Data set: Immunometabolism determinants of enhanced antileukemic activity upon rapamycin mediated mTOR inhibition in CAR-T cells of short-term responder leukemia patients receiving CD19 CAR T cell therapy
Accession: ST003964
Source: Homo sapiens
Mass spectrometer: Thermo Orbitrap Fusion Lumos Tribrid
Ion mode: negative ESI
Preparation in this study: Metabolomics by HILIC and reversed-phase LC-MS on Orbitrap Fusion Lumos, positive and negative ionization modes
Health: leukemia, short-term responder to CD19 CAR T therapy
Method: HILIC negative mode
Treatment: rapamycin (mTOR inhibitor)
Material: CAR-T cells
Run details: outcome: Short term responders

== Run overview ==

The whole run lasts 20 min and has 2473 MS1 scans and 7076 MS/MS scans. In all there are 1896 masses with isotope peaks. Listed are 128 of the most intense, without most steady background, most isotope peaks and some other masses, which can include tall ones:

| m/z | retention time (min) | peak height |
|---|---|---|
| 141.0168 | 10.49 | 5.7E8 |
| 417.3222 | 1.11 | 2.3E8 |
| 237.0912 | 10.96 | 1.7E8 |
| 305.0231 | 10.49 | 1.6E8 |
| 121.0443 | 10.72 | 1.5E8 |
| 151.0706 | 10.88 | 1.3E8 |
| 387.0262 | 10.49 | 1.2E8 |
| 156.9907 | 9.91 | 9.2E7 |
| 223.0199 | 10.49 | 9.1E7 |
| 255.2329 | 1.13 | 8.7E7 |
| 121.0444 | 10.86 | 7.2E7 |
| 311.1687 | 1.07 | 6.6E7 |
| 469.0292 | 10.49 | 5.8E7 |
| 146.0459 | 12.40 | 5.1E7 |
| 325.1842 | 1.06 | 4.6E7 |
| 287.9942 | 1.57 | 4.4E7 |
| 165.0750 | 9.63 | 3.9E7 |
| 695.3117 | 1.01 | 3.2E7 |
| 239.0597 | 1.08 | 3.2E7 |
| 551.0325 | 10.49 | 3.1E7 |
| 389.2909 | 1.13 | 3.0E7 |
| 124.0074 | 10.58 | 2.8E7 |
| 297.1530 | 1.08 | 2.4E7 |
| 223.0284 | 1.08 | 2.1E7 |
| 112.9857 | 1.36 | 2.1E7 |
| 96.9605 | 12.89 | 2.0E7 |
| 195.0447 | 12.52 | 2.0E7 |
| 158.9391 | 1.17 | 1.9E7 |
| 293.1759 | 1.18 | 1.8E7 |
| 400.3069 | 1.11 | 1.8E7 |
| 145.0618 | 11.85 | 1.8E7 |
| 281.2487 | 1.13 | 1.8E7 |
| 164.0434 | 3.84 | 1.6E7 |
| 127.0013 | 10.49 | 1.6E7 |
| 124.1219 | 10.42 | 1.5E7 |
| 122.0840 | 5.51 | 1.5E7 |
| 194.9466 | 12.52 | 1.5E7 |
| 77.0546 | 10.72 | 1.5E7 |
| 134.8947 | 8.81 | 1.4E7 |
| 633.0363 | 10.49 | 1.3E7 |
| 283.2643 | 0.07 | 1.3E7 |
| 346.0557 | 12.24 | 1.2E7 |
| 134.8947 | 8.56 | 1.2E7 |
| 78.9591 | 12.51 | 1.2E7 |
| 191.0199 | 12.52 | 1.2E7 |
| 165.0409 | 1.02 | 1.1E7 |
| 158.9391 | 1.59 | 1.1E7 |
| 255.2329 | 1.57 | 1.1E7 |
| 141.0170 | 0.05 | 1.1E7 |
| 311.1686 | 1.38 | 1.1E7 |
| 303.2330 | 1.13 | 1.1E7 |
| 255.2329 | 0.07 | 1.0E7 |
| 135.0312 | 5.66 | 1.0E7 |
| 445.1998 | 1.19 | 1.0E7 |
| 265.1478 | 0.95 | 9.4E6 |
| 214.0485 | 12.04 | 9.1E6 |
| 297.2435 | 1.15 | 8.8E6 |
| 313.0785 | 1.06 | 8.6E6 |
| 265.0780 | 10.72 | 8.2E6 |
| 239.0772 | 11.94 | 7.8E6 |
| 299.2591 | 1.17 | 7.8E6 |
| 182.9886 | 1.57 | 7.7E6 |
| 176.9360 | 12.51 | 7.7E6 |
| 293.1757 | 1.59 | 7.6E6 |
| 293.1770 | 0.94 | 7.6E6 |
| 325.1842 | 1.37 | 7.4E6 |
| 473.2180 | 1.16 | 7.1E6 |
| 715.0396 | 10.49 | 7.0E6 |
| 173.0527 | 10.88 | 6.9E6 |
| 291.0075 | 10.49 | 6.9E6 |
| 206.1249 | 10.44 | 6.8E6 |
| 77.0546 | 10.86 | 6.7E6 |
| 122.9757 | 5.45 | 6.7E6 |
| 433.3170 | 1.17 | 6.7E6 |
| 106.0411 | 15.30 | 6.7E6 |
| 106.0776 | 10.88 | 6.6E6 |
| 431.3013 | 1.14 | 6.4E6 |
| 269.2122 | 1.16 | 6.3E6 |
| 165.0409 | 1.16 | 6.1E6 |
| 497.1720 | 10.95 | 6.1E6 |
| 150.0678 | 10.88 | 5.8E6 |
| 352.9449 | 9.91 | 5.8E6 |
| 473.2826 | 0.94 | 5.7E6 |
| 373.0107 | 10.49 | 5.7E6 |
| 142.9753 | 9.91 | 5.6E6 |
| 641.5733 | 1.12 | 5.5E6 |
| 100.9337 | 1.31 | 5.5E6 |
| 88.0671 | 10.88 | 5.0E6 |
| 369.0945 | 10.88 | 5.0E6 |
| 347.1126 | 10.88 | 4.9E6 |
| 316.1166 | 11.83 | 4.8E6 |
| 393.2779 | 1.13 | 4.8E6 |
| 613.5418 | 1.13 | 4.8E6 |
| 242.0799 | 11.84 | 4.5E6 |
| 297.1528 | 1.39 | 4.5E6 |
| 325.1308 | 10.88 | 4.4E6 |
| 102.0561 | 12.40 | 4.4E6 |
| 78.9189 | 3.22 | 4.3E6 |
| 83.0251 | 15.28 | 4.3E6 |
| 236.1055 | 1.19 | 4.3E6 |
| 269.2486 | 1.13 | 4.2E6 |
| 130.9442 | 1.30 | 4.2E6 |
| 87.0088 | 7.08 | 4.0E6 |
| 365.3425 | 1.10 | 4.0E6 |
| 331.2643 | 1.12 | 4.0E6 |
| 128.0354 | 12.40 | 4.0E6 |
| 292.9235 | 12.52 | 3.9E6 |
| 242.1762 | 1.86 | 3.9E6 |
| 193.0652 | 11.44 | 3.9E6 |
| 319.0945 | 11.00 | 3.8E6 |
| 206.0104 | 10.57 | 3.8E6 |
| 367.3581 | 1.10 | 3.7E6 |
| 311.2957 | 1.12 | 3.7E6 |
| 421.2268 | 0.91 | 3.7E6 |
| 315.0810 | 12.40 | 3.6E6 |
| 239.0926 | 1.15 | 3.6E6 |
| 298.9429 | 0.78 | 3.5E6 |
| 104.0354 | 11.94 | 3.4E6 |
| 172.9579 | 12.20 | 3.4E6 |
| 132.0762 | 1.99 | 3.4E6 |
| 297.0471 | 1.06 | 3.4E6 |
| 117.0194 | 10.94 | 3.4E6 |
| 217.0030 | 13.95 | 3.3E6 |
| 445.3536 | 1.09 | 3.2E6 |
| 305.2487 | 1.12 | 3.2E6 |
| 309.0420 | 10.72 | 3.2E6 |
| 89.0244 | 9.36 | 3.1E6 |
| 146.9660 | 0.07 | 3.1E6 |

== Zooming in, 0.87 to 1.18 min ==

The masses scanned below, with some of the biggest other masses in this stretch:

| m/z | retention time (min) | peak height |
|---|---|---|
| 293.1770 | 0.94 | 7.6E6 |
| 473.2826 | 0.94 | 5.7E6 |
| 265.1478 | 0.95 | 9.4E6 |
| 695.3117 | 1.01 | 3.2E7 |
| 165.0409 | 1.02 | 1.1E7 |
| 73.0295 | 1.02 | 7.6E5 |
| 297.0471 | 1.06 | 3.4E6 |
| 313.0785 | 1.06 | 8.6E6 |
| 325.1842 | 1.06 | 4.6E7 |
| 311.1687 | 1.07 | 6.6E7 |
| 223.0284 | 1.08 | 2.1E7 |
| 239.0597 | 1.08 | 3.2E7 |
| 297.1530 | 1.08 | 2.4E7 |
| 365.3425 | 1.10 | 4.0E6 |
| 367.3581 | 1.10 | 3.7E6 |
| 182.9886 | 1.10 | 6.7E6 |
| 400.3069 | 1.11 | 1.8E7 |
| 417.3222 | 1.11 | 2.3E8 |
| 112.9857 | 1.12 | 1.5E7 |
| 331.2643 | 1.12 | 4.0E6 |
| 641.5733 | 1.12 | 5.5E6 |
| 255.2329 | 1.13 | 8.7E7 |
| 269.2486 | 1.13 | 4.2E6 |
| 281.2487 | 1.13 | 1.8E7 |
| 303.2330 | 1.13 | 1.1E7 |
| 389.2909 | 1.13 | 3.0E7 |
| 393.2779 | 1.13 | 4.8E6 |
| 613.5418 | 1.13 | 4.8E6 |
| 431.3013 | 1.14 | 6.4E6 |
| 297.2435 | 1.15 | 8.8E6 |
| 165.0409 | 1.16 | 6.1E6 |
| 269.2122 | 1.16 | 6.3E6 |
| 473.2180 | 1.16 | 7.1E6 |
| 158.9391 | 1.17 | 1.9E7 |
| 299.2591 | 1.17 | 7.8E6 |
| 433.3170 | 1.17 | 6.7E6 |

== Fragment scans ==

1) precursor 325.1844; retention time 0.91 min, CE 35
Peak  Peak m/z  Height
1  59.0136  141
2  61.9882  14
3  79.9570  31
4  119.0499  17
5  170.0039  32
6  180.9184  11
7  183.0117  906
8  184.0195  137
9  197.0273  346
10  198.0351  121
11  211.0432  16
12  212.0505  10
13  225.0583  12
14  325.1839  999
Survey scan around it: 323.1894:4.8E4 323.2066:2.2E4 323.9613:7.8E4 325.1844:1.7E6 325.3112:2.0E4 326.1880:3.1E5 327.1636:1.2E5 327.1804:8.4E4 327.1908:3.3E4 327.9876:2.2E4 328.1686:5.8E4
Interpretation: Tentatively 4-dodecan-6-ylbenzenesulfonic acid, CCCCCCC(CCCCC)c1ccc(S(=O)(=O)O)cc1 or a related isomer (C18H30O3S, [M-H]-). Class: Benzene and substituted derivatives.
Peak formulas, by exact mass:
  325.1839 = C18H29O3S- precursor
  198.0351 = C9H10O3S-•
  197.0273 = C9H9O3S-
  184.0195 = C8H8O3S-•
  183.0117 = C8H7O3S-
  59.0136 = C2H3O2-

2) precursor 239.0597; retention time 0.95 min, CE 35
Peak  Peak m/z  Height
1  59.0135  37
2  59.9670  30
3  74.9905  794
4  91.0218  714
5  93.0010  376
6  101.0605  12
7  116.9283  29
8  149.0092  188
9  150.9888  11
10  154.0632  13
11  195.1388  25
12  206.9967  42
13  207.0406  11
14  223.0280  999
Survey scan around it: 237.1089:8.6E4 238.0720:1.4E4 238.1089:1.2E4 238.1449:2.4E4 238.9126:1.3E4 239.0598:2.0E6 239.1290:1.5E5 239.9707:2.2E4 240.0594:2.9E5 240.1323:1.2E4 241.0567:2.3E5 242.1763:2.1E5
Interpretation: Losses from the precursor: C6H10O4 to 93.0010. Tentative formulas, best first: C8H15O6S- 0.87. The first would be C8H16O6S as [M-H]-. Assuming C8H15O6S-: fragments: 223.0280 C7H11O6S-, 149.0092 C4H5O6-, 93.0010 C2H5O2S-, 91.0218 C3H7OS-, 74.9905 C2H3OS-.

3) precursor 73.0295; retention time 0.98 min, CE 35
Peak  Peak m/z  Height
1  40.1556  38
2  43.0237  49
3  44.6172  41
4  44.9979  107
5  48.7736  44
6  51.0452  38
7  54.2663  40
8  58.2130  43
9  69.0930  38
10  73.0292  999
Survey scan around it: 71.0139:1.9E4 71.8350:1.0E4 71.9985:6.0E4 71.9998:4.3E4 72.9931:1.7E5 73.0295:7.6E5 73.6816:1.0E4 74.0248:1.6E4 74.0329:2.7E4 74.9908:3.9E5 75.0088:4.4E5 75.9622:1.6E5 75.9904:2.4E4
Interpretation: Composition C3H5O2-; not identified further.

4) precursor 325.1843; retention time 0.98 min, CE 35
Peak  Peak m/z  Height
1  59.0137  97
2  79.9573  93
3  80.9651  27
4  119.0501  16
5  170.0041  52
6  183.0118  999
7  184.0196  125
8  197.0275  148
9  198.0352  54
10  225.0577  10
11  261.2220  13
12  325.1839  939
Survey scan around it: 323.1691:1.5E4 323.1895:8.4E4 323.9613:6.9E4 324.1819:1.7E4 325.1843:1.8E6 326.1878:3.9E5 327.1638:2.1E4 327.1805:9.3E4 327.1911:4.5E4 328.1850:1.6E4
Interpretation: Tentatively 4-dodecan-6-ylbenzenesulfonic acid, CCCCCCC(CCCCC)c1ccc(S(=O)(=O)O)cc1 or a related isomer (C18H30O3S, [M-H]-). Class: Benzene and substituted derivatives.
Peak formulas, by exact mass:
  325.1839 = C18H29O3S- precursor
  197.0275 = C9H9O3S-
  184.0196 = C8H8O3S-•
  183.0118 = C8H7O3S-
  59.0137 = C2H3O2-

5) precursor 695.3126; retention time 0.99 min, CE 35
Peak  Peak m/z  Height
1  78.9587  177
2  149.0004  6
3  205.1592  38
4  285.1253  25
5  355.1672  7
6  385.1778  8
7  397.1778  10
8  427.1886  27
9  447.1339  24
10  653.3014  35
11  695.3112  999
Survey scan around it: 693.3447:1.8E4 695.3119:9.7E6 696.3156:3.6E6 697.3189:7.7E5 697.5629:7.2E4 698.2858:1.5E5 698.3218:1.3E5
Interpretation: Losses from the precursor: C2H2O to 653.3014. Tentative formulas, best first: C35H53O10P2- 0.80. The first would be C35H54O10P2 as [M-H]-. Assuming C35H53O10P2-: fragment formulas: 653.3014 C33H51O9P2-, 447.1339 C19H29O8P2-, 427.1886 C21H32O7P-, 397.1778 C20H30O6P-, 385.1778 C19H30O6P-, 285.1253 C14H22O4P-, 205.1592 C14H21O-, 78.9587 O3P-.

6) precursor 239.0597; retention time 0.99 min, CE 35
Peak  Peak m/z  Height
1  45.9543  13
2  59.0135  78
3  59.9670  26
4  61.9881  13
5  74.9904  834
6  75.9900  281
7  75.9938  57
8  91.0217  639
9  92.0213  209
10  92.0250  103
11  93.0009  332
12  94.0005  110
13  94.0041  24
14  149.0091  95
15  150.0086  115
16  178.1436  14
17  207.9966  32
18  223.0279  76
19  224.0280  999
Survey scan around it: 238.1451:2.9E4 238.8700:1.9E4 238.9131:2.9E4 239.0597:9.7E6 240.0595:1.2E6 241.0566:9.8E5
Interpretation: Losses from the precursor: C6H10O4 to 93.0009. By mass alone: 59.0135 C2H3O2-.

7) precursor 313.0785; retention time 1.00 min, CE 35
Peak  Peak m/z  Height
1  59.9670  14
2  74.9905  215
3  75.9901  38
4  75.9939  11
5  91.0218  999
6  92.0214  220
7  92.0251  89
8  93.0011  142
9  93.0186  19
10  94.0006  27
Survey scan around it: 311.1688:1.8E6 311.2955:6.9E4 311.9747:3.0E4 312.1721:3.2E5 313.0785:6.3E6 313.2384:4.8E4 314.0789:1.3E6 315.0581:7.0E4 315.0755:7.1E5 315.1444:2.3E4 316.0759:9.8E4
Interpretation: Tentative formulas, best first: C11H21O6S2- 0.41; C14H18ClN2O2S- 0.12.

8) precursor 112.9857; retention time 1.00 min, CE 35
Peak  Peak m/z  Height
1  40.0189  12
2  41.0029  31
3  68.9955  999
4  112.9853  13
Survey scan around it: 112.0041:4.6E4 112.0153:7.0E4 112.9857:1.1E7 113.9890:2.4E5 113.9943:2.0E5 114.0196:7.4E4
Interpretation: [M-H]- of C2HF3O2, probably Trifluoroacetic acid, O=C(O)C(F)(F)F. Class: Carboxylic acids and derivatives.
Chance of each structure for C2HF3O2 [M-H]-:
  Trifluoroacetic acid, O=C(O)C(F)(F)F 0.82
  not listed 0.18
Peak formulas, by exact mass:
  112.9853 = C2F3O2- precursor
  68.9955 = CF3-

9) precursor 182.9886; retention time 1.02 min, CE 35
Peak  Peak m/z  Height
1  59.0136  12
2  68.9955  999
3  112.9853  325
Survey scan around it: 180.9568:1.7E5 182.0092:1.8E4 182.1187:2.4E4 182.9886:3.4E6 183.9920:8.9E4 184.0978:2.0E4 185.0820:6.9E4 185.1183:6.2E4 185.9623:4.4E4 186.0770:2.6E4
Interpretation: Composition C3HF6O2-; not identified further. A better scan would help confirm this.
Peak formulas, by exact mass:
  112.9853 = C2F3O2-
  68.9955 = CF3-

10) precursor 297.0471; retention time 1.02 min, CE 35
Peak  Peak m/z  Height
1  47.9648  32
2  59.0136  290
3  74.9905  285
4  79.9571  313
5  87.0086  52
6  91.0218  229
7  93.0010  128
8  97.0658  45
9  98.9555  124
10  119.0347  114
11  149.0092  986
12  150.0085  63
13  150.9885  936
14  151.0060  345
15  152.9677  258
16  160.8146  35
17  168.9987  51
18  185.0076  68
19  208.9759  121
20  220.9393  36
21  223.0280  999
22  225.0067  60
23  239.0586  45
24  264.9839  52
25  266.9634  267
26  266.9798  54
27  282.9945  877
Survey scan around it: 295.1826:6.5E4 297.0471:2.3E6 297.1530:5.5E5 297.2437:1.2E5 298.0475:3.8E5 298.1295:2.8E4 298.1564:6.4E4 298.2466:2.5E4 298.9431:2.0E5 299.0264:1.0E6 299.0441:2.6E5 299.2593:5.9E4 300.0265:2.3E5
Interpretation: Losses from the precursor: C6H10O4 to 150.9885. Tentative formulas, best first: C10H17O6S2- 0.66. The first would be C10H18O6S2 as [M-H]-. Assuming C10H17O6S2-: fragment formulas: 239.0586 C8H15O6S-, 223.0280 C7H11O6S-, 168.9987 C4H9O3S2-, 152.9677 C3H5O3S2-, 151.0060 C4H7O4S-, 150.9885 C4H7O2S2-, 119.0347 C4H7O4-, 97.0658 C6H9O-, 93.0010 C2H5O2S-, 91.0218 C3H7OS-, 87.0086 C3H3O3-, 74.9905 C2H3OS-, 59.0136 C2H3O2-.

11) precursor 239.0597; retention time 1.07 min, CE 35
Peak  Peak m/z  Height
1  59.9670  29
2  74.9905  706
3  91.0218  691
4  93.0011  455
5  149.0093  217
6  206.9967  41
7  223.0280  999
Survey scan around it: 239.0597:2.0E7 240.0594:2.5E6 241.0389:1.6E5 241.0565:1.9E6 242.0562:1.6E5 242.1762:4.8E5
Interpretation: Formula only (level 4): C8H16O6S, [M-H]-.
Peak formulas, by exact mass:
  223.0280 = C7H11O6S-
  149.0093 = C4H5O6-
  93.0011 = C2H5O2S-
  91.0218 = C3H7OS-
  74.9905 = C2H3OS-

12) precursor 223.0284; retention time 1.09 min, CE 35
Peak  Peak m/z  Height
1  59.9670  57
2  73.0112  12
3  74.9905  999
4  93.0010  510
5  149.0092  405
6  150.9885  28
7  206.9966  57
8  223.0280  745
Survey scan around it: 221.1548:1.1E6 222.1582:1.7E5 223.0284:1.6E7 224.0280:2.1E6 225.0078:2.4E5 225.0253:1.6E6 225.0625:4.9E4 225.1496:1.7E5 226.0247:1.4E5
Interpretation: Elutes with scan 11, whose fragments include this mass, so it may be a piece broken off in the ion source. Going by this scan only: Precursor ion composition C7H11O6S-; no structure assigned.
Peak formulas, by exact mass:
  223.0280 = C7H11O6S- precursor
  206.9966 = C6H7O6S-
  149.0092 = C4H5O6-
  93.0010 = C2H5O2S-
  74.9905 = C2H3OS-

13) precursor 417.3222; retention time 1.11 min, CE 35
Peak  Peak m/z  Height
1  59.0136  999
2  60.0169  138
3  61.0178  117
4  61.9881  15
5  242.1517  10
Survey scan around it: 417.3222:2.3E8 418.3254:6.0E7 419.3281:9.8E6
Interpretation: Composition C23H45O6-; not identified further.
Peak formulas, by exact mass:
  59.0136 = C2H3O2-

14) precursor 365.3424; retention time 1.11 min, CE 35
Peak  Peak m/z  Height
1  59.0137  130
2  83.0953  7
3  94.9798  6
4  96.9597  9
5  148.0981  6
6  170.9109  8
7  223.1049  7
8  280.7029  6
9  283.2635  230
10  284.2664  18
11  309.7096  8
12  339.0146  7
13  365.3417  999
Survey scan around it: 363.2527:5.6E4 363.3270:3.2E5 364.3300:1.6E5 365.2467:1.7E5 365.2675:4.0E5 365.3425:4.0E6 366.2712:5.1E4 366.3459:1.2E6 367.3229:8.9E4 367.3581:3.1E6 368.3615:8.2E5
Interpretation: Tentative formulas, best first: C24H45O2- 0.84. The first would be C24H46O2 as [M-H]-. Assuming C24H45O2-: assigned ions: 283.2635 C18H35O2-, 59.0137 C2H3O2-.

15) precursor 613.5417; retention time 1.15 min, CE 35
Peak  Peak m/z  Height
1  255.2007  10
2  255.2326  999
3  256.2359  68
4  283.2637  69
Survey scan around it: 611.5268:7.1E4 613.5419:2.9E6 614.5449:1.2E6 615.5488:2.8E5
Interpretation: Best ion formula, uncertain: C37H73O6-.
Peak formulas, by exact mass:
  283.2637 = C18H35O2-
  255.2326 = C16H31O2-

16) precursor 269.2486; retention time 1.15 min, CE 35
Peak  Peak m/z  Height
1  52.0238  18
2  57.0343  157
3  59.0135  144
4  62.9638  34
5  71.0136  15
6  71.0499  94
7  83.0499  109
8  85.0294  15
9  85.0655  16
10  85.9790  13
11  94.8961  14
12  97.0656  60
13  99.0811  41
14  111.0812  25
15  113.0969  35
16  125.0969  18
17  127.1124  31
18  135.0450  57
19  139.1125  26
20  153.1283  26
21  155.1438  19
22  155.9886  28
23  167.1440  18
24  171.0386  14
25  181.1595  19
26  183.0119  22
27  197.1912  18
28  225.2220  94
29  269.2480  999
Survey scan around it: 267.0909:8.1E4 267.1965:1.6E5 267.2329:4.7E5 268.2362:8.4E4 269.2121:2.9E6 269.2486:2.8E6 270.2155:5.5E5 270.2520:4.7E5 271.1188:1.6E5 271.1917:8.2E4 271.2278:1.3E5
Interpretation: C17H33O2-; most likely C17H34O2 as [M-H]-. No structure assigned.
Peak formulas, by exact mass:
  269.2480 = C17H33O2- precursor
  225.2220 = C15H29O-
  197.1912 = C13H25O-
  181.1595 = C12H21O-
  167.1440 = C11H19O-
  155.1438 = C10H19O-
  153.1283 = C10H17O-
  139.1125 = C9H15O-
  127.1124 = C8H15O-
  125.0969 = C8H13O-
  113.0969 = C7H13O-
  111.0812 = C7H11O-
  99.0811 = C6H11O-
  97.0656 = C6H9O-
  85.0655 = C5H9O-
  85.0294 = C4H5O2-
  83.0499 = C5H7O-
  71.0499 = C4H7O-
  71.0136 = C3H3O2-
  59.0135 = C2H3O2-
  57.0343 = C3H5O-

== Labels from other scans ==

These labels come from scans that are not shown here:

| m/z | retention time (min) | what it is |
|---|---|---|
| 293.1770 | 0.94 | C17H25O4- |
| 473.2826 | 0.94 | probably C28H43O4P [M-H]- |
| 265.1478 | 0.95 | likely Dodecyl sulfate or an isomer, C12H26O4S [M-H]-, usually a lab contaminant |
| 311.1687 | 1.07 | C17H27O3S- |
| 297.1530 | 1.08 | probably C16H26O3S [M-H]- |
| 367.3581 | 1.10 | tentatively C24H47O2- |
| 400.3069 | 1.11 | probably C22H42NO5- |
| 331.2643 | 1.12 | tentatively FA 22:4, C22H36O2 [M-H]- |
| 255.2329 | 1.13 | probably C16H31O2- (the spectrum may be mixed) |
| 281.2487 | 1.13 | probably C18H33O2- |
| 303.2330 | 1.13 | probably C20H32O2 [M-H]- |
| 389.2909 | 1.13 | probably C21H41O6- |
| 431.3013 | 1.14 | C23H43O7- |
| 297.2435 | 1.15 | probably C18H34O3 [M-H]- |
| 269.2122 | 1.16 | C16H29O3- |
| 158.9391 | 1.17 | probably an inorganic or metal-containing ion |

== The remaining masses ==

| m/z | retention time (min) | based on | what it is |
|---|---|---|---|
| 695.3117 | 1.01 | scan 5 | unlabelled |
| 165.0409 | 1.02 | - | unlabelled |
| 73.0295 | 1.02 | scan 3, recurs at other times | probably C3H5O2- (perhaps background, or a peak's tail) |
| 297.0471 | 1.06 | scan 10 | unlabelled |
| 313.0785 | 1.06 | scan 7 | unlabelled |
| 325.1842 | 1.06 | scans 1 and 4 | tentatively 4-dodecan-6-ylbenzenesulfonic acid or an isomer, C18H30O3S [M-H]-, usually a lab contaminant |
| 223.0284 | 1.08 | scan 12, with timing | C7H11O6S-, probably an in-source fragment of the molecule that gives 239.0597 (C8H16O6S) |
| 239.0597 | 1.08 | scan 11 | probably C8H16O6S [M-H]- |
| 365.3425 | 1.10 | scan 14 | unlabelled |
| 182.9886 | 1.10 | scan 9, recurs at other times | probably C3HF6O2- (perhaps background, or a peak's tail) |
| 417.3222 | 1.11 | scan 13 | C23H45O6- |
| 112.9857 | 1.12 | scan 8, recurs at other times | likely Trifluoroacetic acid, C2HF3O2 [M-H]-, usually a lab contaminant (perhaps background, or a peak's tail) |
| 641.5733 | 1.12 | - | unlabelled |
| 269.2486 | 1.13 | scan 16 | probably C17H34O2 [M-H]- |
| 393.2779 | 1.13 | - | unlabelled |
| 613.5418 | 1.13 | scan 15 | tentatively C37H73O6- |
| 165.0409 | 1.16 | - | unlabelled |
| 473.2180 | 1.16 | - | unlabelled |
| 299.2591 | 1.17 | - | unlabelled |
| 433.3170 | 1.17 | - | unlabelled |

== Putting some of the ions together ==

- At 1.08 min, 2 masses probably come from one molecule, C8H16O6S: 239.0597 [M-H]- and 223.0284 fragment.